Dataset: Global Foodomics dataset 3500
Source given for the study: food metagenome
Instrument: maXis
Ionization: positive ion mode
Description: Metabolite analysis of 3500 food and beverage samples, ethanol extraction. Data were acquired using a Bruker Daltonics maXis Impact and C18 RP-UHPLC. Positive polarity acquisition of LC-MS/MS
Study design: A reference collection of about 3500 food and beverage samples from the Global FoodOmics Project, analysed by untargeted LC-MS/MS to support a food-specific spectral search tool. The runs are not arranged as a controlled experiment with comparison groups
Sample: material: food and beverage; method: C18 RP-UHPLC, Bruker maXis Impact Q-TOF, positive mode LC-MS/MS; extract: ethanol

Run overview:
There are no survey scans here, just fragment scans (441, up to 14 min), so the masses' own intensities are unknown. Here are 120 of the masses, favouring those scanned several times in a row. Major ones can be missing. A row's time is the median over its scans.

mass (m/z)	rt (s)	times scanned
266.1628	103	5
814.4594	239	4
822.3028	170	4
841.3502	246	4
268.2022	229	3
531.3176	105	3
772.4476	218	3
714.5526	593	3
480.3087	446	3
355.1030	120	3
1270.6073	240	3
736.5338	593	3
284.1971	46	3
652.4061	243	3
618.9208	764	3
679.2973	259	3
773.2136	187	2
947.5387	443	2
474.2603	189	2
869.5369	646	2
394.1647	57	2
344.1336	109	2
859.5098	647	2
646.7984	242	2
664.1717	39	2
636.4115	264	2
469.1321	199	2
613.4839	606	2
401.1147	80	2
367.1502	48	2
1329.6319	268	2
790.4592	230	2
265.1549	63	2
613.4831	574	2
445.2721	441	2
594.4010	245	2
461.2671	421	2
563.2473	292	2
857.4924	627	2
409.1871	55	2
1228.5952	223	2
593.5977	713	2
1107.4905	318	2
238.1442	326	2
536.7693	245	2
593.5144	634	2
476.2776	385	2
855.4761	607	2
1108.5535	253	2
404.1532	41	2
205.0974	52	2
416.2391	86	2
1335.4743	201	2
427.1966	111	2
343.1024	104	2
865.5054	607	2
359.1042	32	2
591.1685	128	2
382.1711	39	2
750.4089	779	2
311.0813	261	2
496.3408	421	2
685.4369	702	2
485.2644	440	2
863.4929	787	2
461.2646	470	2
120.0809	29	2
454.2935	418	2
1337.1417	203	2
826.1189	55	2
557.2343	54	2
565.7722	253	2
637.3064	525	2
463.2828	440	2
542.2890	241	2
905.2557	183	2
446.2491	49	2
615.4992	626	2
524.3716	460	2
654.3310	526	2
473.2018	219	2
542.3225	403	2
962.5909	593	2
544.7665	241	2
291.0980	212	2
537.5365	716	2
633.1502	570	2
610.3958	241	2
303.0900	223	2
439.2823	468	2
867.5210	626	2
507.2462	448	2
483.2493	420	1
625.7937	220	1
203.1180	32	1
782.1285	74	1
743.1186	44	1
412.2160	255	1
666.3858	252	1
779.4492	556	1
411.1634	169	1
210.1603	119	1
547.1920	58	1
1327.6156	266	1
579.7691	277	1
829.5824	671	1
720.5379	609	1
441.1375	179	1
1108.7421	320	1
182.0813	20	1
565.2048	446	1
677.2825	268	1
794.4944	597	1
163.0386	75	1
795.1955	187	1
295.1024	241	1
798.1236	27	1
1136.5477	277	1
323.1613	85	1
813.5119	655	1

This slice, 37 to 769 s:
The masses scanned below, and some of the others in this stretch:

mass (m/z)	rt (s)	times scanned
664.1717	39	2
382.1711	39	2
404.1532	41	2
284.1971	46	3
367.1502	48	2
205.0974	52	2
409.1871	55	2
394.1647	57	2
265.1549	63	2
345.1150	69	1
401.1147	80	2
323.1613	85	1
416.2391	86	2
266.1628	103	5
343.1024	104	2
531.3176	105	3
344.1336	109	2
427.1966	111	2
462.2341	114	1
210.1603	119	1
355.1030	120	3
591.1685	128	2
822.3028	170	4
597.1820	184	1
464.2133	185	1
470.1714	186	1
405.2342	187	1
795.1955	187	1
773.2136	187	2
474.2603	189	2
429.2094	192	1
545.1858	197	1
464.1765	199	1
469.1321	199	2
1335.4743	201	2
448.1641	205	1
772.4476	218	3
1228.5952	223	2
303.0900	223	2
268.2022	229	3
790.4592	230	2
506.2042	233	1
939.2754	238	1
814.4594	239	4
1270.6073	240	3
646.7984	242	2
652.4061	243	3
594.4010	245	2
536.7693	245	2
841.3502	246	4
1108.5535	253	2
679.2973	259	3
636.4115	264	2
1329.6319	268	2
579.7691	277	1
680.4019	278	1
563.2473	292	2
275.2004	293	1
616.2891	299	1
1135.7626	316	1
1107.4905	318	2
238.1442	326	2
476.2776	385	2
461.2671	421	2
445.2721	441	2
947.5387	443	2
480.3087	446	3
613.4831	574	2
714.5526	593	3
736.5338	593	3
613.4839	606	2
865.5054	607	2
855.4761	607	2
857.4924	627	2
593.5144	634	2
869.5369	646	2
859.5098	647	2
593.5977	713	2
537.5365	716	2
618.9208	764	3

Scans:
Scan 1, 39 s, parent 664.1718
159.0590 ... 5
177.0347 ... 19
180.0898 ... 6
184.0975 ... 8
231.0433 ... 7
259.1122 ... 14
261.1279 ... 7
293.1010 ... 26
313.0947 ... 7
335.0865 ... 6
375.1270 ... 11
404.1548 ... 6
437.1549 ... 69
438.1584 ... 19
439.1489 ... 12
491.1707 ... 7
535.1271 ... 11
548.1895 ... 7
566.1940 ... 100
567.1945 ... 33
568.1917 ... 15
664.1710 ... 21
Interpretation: Mass differences fit H3PO4 to 566.1940, C5H7NO3 to 535.1271.

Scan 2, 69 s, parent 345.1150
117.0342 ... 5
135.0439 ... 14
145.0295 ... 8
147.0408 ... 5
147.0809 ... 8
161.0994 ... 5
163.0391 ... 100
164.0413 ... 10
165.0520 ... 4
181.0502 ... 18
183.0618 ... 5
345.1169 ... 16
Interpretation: Candidate ion formulas, none certain: C11H25N2O6S2+ 0.13.

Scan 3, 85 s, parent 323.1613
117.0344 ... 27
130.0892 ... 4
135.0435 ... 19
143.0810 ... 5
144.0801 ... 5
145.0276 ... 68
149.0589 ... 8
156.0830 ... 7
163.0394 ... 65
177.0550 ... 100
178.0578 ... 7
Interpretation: Fragment formulas: 177.0550 C10H9O3+, 145.0276 C9H5O2+. Ion C16H23N2O5+, likely [M+H]+ of C16H22N2O5; structure open. Confidence 0.79.

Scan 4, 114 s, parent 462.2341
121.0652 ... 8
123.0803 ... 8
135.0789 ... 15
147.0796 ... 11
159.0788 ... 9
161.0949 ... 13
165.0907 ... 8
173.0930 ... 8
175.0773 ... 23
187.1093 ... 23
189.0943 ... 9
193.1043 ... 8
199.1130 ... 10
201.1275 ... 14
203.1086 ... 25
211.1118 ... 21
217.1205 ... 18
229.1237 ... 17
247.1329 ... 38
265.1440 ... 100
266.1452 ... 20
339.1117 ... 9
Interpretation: Ion C21H36NO10+, likely [M+NH4]+ of C21H32O10; structure open. A better scan would help confirm this. Confidence 0.74.
Structure candidates for C21H32O10 [M+NH4]+, most likely first: dihydrophaseic acid 4-O-glucoside, CC(C=CC1(O)C2(C)COC1(C)CC(OC1OC(CO)C(O)C(O)C1O)C2)=CC(=O)O 19% | O=C1C(C2CCC(O)CC2)=COC2CC(OC3OC(CO)C(O)C(O)C3O)CC(O)C12 3% | other 78%

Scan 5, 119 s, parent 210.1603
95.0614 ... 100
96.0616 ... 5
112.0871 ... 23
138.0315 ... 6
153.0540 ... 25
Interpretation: Ion C11H20N3O+, likely [M+H]+ of C11H19N3O; structure open. Confidence 0.93. Likely class: Fatty Acyls. A better scan would help confirm this.

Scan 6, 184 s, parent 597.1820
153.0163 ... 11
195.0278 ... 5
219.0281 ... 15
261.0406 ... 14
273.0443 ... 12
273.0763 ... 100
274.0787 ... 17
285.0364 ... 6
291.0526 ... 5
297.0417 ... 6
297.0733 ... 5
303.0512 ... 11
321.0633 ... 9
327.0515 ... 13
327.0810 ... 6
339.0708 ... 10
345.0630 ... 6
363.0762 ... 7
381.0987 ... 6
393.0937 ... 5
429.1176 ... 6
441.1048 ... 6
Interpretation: Mass differences fit C12H20O10 to 273.0763. Fragments: 327.0515 C17H11O7+, 303.0512 C15H11O7+, 273.0763 C15H13O5+, 273.0443 C7H13O11+, 261.0406 C13H9O6+, 219.0281 C11H7O5+. Ion C27H33O15+, likely [M+H]+ of C27H32O15; structure open. Confidence 0.80.

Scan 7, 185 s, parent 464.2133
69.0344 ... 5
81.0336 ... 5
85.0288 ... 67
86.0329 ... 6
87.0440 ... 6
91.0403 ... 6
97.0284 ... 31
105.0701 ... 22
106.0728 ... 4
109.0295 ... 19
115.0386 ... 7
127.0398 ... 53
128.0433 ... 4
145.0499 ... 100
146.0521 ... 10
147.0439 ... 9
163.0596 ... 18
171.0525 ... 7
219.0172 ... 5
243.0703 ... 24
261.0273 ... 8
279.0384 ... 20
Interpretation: Fragments: 145.0499 C6H9O4+, 127.0398 C6H7O3+, 97.0284 C5H5O2+, 85.0288 C4H5O2+. Tentatively OCC1OC(OCC2OC(OCCc3ccccc3)C(O)C(O)C2O)C(O)C(O)C1O or a related isomer (C20H30O11, [M+NH4]+). Confidence 0.52.
Structure candidates for C20H30O11 [M+NH4]+, most likely first: OCC1OC(OCC2OC(OCCc3ccccc3)C(O)C(O)C2O)C(O)C(O)C1O 26% | Phenethyl sophoroside, OCC1OC(OC2C(OCCc3ccccc3)OC(CO)C(O)C2O)C(O)C(O)C1O 5% | CC(OC1OC(COC2OC(CO)C(O)C(O)C2O)C(O)C(O)C1O)c1ccccc1 3% | other 66%

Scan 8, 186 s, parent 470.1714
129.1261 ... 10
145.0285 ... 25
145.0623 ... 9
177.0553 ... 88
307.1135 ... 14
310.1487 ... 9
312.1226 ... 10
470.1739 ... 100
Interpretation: Fragment formulas: 312.1226 C18H18NO4+, 177.0553 C10H9O3+, 145.0285 C9H5O2+. Ion C27H24N3O5+, likely [M+H]+ of C27H23N3O5; structure open. Confidence 0.75.
Structure candidates for C27H23N3O5 [M+H]+, most likely first: COc1cc(C=CC(=O)OCC(=O)Nc2cc(-c3ccccc3)nn2-c2ccccc2)ccc1O 12% | COc1cc(C=CC(=O)c2nnn(-c3ccccc3)c2C=Cc2ccc(O)c(OC)c2)ccc1O 3% | other 85%

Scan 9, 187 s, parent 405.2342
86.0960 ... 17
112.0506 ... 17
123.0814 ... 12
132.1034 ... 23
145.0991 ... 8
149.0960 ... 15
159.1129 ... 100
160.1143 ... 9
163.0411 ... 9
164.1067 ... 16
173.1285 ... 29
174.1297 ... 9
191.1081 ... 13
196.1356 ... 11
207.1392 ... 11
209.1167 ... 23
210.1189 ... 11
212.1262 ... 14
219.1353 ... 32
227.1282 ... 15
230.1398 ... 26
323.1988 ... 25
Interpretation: Peaks explained: 230.1398 C11H20NO4+, 209.1167 C12H17O3+, 173.1285 C8H17N2O2+, 159.1129 C7H15N2O2+. Ion C17H33N4O7+, likely [M+H]+ of C17H32N4O7; structure open. Confidence 0.86.
Structure candidates for C17H32N4O7 [M+H]+, most likely first: CC(C)CC(NC(=O)C(NC(=O)C(N)CO)C(C)C)C(=O)NC(CO)C(=O)O 5% | CC(C)CC(NC(=O)C(CO)NC(=O)C(NC(=O)C(N)CO)C(C)C)C(=O)O (in silico) 4% | CCC(C)C(NC(=O)C(CO)NC(=O)C(NC(=O)C(N)CO)C(C)C)C(=O)O (in silico) 3% | other 88%

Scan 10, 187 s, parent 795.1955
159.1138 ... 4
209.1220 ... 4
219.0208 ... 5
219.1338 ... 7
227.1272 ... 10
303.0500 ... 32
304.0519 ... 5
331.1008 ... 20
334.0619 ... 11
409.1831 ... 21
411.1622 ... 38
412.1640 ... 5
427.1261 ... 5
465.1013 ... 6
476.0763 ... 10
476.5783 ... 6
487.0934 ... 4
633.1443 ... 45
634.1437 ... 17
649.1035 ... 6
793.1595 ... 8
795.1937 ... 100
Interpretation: Mass differences fit C6H10O5 to 633.1443. Assigned product ions: 411.1622 C18H28NaO9+, 303.0500 C15H11O7+. Ion C33H40NaO21+, likely [M+Na]+ of C33H40O21; structure open. Confidence 0.96.
Structure candidates for C33H40O21 [M+Na]+, most likely first: CC1OC(OCC2OC(Oc3cc4c(=O)cc(OC5OC(CO)C(O)C(O)C5O)cc-4oc3-c3cc(O)c(O)c(O)c3)C(O)C(O)C2O)C(O)C(O)C1O 8% | quercetin 3-rutinoside-7-galactoside, CC1OC(OCC2OC(Oc3c(-c4ccc(O)c(O)c4)oc4cc(OC5OC(CO)C(O)C(O)C5O)cc(O)c4c3=O)C(O)C(O)C2O)C(O)C(O)C1O 5% | other 87%

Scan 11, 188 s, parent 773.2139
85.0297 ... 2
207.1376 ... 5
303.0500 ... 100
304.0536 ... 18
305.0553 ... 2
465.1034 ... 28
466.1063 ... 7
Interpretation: Comes out with scan 10, and the two masses fit one molecule, C33H40O21, as [M+Na]+ there and [M+H]+ here. Assigned ions: 465.1034 C21H21O12+, 303.0500 C15H11O7+, 207.1376 C13H19O2+. Tentatively CC1OC(OCC2OC(Oc3cc(O)c4c(=O)c(OC5OC(CO)C(O)C(O)C5O)c(-c5ccc(O)c(O)c5)oc4c3)C(O)C(O)C2O)C(O)C(O)C1O or a related isomer (C33H40O21, [M+H]+). Confidence 0.53. Likely class: Flavonoids.

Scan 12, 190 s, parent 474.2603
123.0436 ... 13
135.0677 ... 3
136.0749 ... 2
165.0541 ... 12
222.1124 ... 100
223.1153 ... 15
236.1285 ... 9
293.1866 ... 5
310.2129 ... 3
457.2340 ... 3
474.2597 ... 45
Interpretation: Fragments: 236.1285 C13H18NO3+, 222.1124 C12H16NO3+, 165.0541 C9H9O3+, 123.0436 C7H7O2+. [M+H]+ of C25H35N3O6, probably Di-dihydrocaffeoyl spermidine, O=C(CCc1ccc(O)c(O)c1)NCCCCNCCCNC(=O)CCc1ccc(O)c(O)c1. Confidence 0.80.
Structure candidates for C25H35N3O6 [M+H]+, most likely first: Di-dihydrocaffeoyl spermidine, O=C(CCc1ccc(O)c(O)c1)NCCCCNCCCNC(=O)CCc1ccc(O)c(O)c1 80% | NCCCCN(CCCNC(=O)CCc1ccc(O)c(O)c1)C(=O)CCc1ccc(O)c(O)c1 6% | NCCCNCCCCN(C(=O)CCc1ccc(O)c(O)c1)C(=O)CCc1ccc(O)c(O)c1 3% | NCCCN(CCCCNC(=O)CCc1ccc(O)c(O)c1)C(=O)CCc1ccc(O)c(O)c1 3% | other 8%

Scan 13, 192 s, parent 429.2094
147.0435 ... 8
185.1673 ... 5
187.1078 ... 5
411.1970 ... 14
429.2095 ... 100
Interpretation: The ion is C19H34NaO9+. A better scan would help confirm this.

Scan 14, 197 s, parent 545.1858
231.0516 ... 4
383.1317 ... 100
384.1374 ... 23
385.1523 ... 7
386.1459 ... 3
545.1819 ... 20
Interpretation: Mass differences fit C6H10O5 to 383.1317. Ion C22H34NaO14+, likely [M+Na]+ of C22H34O14; structure open. A better scan would help confirm this. Confidence 0.89.

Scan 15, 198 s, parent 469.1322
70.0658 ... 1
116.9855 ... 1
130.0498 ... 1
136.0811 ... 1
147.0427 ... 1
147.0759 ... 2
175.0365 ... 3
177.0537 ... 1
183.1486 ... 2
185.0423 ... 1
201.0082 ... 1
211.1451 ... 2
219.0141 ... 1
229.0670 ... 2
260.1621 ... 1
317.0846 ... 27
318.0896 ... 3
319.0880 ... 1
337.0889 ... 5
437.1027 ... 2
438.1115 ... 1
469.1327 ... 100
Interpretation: Mass differences fit C5H8O4 to 337.0889. Assigned ions: 337.0889 C14H18NaO8+, 317.0846 C11H18NaO9+. [M+Na]+ of C19H26O12; probably Gaultherin, COC(=O)c1ccccc1OC1OC(COC2OCC(O)C(O)C2O)C(O)C(O)C1O or a near isomer. Confidence 0.72.

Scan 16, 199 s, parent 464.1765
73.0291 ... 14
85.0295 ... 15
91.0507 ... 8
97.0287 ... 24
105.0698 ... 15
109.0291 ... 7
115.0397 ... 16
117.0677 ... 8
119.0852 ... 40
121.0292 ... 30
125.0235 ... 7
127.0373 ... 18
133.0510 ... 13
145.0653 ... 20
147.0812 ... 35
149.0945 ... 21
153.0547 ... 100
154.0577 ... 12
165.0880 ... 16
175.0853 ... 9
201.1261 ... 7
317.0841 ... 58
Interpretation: Comes out with scan 15, and the two masses fit one molecule, C19H26O12, as [M+Na]+ there and [M+NH4]+ here. Peaks explained: 153.0547 C8H9O3+, 147.0812 C10H11O+, 119.0852 C9H11+. [M+NH4]+ of C19H26O12; probably Gaultherin, COC(=O)c1ccccc1OC1OC(COC2OCC(O)C(O)C2O)C(O)C(O)C1O or a near isomer. Confidence 0.83.
Structure candidates for C19H26O12 [M+NH4]+, most likely first: Gaultherin, COC(=O)c1ccccc1OC1OC(COC2OCC(O)C(O)C2O)C(O)C(O)C1O 27% | other 73%

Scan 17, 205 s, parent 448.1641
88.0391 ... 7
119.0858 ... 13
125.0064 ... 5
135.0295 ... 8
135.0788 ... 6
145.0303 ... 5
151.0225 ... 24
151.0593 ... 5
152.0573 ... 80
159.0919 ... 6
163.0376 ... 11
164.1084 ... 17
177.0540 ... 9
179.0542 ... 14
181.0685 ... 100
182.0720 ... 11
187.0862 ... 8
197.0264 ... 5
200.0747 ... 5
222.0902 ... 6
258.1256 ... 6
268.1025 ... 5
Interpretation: Small ions: 159.0919 C10H11N2+, 119.0858 C9H11+, 88.0391 C3H6NO2+.

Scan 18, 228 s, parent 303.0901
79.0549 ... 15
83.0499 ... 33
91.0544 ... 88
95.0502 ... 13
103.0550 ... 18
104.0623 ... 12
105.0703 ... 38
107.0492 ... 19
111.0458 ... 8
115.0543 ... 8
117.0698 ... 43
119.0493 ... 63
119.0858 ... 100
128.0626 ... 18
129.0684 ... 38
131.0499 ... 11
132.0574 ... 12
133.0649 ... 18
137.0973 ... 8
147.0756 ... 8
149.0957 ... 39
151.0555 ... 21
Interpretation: Small ions: 119.0858 C9H11+, 117.0698 C9H9+, 105.0703 C8H9+, 91.0544 C7H7+, 83.0499 C5H7O+. Commonly read as 91.0544 (benzyl or tropylium), though other structures fit.

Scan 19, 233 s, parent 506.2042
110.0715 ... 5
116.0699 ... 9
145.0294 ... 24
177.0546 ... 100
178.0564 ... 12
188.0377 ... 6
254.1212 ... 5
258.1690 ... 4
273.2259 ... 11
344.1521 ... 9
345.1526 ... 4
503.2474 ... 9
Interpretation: Ion C25H32NO10+, likely [M+NH4]+ of C25H28O10; structure open. A better scan would help confirm this. Confidence 0.72.
Structure candidates for C25H28O10 [M+NH4]+, most likely first: C=CCc1ccc(OC2OC(COC(=O)C=Cc3ccc(O)c(O)c3)C(O)C(O)C2O)c(OC)c1 29% | other 71%

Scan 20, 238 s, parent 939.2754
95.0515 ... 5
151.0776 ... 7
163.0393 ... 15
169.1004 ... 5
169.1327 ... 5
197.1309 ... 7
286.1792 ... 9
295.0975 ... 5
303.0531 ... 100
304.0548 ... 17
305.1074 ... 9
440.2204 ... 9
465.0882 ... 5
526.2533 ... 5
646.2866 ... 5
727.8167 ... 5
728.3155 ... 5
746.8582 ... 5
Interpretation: Ion formula probably C40H52NaO24+. A better scan would help confirm this.

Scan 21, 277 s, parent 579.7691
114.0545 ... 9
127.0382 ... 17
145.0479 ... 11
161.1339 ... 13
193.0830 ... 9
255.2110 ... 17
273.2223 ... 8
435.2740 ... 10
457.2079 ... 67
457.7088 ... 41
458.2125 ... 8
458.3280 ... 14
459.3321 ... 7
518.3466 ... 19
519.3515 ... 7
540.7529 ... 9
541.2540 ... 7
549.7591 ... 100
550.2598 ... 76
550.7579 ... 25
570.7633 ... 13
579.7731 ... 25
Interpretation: Mass differences fit CH2O to 549.7591. Small ions: 114.0545 C5H8NO2+.

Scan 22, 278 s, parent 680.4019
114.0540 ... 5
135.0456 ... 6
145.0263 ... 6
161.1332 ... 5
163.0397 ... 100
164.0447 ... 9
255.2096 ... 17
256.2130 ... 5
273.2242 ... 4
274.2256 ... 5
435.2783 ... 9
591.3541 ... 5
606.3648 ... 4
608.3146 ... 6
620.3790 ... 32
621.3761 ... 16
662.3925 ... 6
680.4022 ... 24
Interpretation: Mass differences fit C2H4O2 to 620.3790. Small ions: 161.1332 C12H17+.

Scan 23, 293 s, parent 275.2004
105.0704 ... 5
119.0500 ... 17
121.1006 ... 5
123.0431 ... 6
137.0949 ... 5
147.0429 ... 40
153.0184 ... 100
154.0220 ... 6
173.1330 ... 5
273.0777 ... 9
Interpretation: The ion is C18H27O2+. A better scan would help confirm this. Some main peaks are unassigned, so the spectrum may be mixed.

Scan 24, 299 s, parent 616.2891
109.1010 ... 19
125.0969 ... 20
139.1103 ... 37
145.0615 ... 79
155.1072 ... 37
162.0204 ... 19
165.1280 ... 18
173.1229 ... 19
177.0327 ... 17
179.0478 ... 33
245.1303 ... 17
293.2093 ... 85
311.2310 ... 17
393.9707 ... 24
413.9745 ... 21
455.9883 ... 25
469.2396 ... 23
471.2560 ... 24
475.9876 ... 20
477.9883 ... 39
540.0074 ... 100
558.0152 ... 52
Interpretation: Small ions: 165.1280 C11H17O+, 155.1072 C9H15O2+, 109.1010 C8H13+.

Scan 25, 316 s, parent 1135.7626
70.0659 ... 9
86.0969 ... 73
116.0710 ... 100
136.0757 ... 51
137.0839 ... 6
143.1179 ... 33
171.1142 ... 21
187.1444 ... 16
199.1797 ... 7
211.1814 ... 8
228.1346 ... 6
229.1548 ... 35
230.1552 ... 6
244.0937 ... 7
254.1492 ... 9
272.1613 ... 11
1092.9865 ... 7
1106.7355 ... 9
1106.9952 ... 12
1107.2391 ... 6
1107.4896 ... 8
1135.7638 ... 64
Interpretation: Small ions: 143.1179 C7H15N2O+, 136.0757 C8H10NO+, 116.0710 C5H10NO2+, 86.0969 C5H12N+. Commonly read as 136.0757 (tyrosine immonium), 86.0969 (leucine or isoleucine immonium), though other structures fit.

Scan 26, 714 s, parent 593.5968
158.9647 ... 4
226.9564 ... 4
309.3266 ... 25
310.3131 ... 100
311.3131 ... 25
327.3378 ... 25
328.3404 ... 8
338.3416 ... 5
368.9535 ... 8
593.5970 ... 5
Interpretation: Ion formula probably C38H77N2O2+. A better scan would help confirm this.

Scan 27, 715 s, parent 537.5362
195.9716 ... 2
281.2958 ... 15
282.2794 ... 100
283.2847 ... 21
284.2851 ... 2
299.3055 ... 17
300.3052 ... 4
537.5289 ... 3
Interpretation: Fragments: 299.3055 C18H39N2O+, 282.2794 C18H36NO+, 281.2958 C18H37N2+. Tentatively N-[2-(hexadecanoylamino)ethyl]hexadecanamide, CCCCCCCCCCCCCCCC(=O)NCCNC(=O)CCCCCCCCCCCCCCC or a related isomer (C34H68N2O2, [M+H]+). Confidence 0.68.

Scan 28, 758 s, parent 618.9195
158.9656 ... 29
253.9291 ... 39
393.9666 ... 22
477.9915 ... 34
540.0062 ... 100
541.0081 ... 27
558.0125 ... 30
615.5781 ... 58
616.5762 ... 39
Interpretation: Likely inorganic or metal-containing ion. A better scan would help confirm this. Confidence 0.78.

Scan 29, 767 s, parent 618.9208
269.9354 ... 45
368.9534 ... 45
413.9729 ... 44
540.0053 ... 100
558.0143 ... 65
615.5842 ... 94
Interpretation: Likely inorganic or metal-containing ion. A better scan would help confirm this. Confidence 0.78.

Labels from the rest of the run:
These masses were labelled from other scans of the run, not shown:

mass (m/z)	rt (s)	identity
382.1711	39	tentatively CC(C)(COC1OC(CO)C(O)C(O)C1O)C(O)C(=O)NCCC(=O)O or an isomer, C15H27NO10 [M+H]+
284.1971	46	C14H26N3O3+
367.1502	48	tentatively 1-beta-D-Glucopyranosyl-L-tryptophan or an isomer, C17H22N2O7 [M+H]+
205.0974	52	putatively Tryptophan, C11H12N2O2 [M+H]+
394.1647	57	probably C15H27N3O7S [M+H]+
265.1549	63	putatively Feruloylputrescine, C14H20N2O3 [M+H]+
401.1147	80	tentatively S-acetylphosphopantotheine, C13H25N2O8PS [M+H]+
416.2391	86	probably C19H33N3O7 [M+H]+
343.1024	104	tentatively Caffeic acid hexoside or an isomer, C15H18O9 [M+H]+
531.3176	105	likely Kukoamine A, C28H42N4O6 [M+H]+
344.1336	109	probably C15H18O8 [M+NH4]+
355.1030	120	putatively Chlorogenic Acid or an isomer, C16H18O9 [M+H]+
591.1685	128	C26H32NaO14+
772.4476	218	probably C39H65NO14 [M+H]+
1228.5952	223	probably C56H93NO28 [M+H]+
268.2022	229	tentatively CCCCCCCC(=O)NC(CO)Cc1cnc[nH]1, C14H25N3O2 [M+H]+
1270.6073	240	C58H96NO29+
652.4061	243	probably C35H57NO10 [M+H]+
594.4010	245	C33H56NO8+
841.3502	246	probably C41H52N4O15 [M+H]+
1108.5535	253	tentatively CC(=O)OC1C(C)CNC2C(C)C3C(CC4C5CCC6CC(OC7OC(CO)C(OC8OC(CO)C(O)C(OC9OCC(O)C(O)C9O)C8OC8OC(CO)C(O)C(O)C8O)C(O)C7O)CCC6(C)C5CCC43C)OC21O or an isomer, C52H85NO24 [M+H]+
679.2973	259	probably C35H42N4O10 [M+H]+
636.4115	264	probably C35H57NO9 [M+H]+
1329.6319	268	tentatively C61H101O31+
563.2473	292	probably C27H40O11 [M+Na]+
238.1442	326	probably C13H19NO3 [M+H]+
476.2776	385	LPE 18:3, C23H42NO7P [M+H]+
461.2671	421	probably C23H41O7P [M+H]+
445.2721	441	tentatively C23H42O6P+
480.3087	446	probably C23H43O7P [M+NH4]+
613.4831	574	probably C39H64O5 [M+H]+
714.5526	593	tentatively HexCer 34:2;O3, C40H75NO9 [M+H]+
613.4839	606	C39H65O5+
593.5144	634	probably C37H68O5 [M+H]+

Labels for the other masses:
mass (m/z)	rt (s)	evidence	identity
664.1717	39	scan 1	not assigned
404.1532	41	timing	probably [M+Na]+ of the molecule that gives 382.1711 (C15H27NO10)
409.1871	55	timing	probably [2M+H]+ of the molecule that gives 205.0974 (putatively Tryptophan)
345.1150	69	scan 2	not assigned
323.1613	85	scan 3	probably C16H22N2O5 [M+H]+
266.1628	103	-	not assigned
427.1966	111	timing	probably [M+H-H2O]+ of the molecule that gives 462.2341 (C21H32O10)
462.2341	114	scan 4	probably C21H32O10 [M+NH4]+
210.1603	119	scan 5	probably C11H19N3O [M+H]+
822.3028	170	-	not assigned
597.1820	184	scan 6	probably C27H32O15 [M+H]+
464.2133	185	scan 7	tentatively OCC1OC(OCC2OC(OCCc3ccccc3)C(O)C(O)C2O)C(O)C(O)C1O or an isomer, C20H30O11 [M+NH4]+
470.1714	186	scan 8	probably C27H23N3O5 [M+H]+
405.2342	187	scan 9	probably C17H32N4O7 [M+H]+
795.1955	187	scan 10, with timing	probably [M+Na]+ of the molecule that gives 773.2136 (C33H40O21)
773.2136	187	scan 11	tentatively CC1OC(OCC2OC(Oc3cc(O)c4c(=O)c(OC5OC(CO)C(O)C(O)C5O)c(-c5ccc(O)c(O)c5)oc4c3)C(O)C(O)C2O)C(O)C(O)C1O or an isomer, C33H40O21 [M+H]+
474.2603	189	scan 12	likely Di-dihydrocaffeoyl spermidine, C25H35N3O6 [M+H]+
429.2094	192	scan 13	probably C19H34NaO9+
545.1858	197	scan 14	probably C22H34O14 [M+Na]+
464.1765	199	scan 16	likely Gaultherin or an isomer, C19H26O12 [M+NH4]+
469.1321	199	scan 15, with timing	probably [M+Na]+ of the molecule that gives 464.1765 (likely Gaultherin or an isomer)
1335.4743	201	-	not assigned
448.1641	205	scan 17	not assigned
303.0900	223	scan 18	not assigned
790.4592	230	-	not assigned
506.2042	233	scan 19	probably C25H28O10 [M+NH4]+
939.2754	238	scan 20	tentatively C40H52NaO24+
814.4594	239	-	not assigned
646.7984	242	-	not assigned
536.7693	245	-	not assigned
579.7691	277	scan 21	not assigned
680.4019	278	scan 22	not assigned
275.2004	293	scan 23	probably C18H27O2+ (the spectrum may be mixed)
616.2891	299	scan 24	not assigned
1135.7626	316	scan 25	not assigned
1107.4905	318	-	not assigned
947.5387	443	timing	probably [2M+Na]+ of the molecule that gives 480.3087 (C23H43O7P)
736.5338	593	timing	probably [M+Na]+ of the molecule that gives 714.5526 (tentatively HexCer 34:2;O3)
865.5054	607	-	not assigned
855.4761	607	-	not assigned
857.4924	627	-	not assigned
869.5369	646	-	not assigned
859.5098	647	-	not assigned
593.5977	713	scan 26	tentatively C38H77N2O2+
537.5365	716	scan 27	tentatively N-[2-(hexadecanoylamino)ethyl]hexadecanamide or an isomer, C34H68N2O2 [M+H]+, usually a lab contaminant
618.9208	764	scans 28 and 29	probably an inorganic or metal-containing ion

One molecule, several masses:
- At 39 s, 2 masses probably come from one molecule, tentatively CC(C)(COC1OC(CO)C(O)C(O)C1O)C(O)C(=O)NCCC(=O)O or an isomer (C15H27NO10): 382.1711 [M+H]+ and 404.1532 [M+Na]+.
- At 52 s, 2 masses probably come from one molecule, putatively Tryptophan (C11H12N2O2): 205.0974 [M+H]+ and 409.1871 [2M+H]+.
- At 114 s, 2 masses probably come from one molecule, C21H32O10: 462.2341 [M+NH4]+ and 427.1966 [M+H-H2O]+.
- At 187 s, 2 masses probably come from one molecule, tentatively CC1OC(OCC2OC(Oc3cc(O)c4c(=O)c(OC5OC(CO)C(O)C(O)C5O)c(-c5ccc(O)c(O)c5)oc4c3)C(O)C(O)C2O)C(O)C(O)C1O or an isomer (C33H40O21): 773.2136 [M+H]+ and 795.1955 [M+Na]+.
- At 199 s, 2 masses probably come from one molecule, likely Gaultherin or an isomer (C19H26O12): 464.1765 [M+NH4]+ and 469.1321 [M+Na]+.
- At 446 s, 2 masses probably come from one molecule, C23H43O7P: 480.3087 [M+NH4]+ and 947.5387 [2M+Na]+.
- At 593 s, 2 masses probably come from one molecule, tentatively HexCer 34:2;O3 (C40H75NO9): 714.5526 [M+H]+ and 736.5338 [M+Na]+.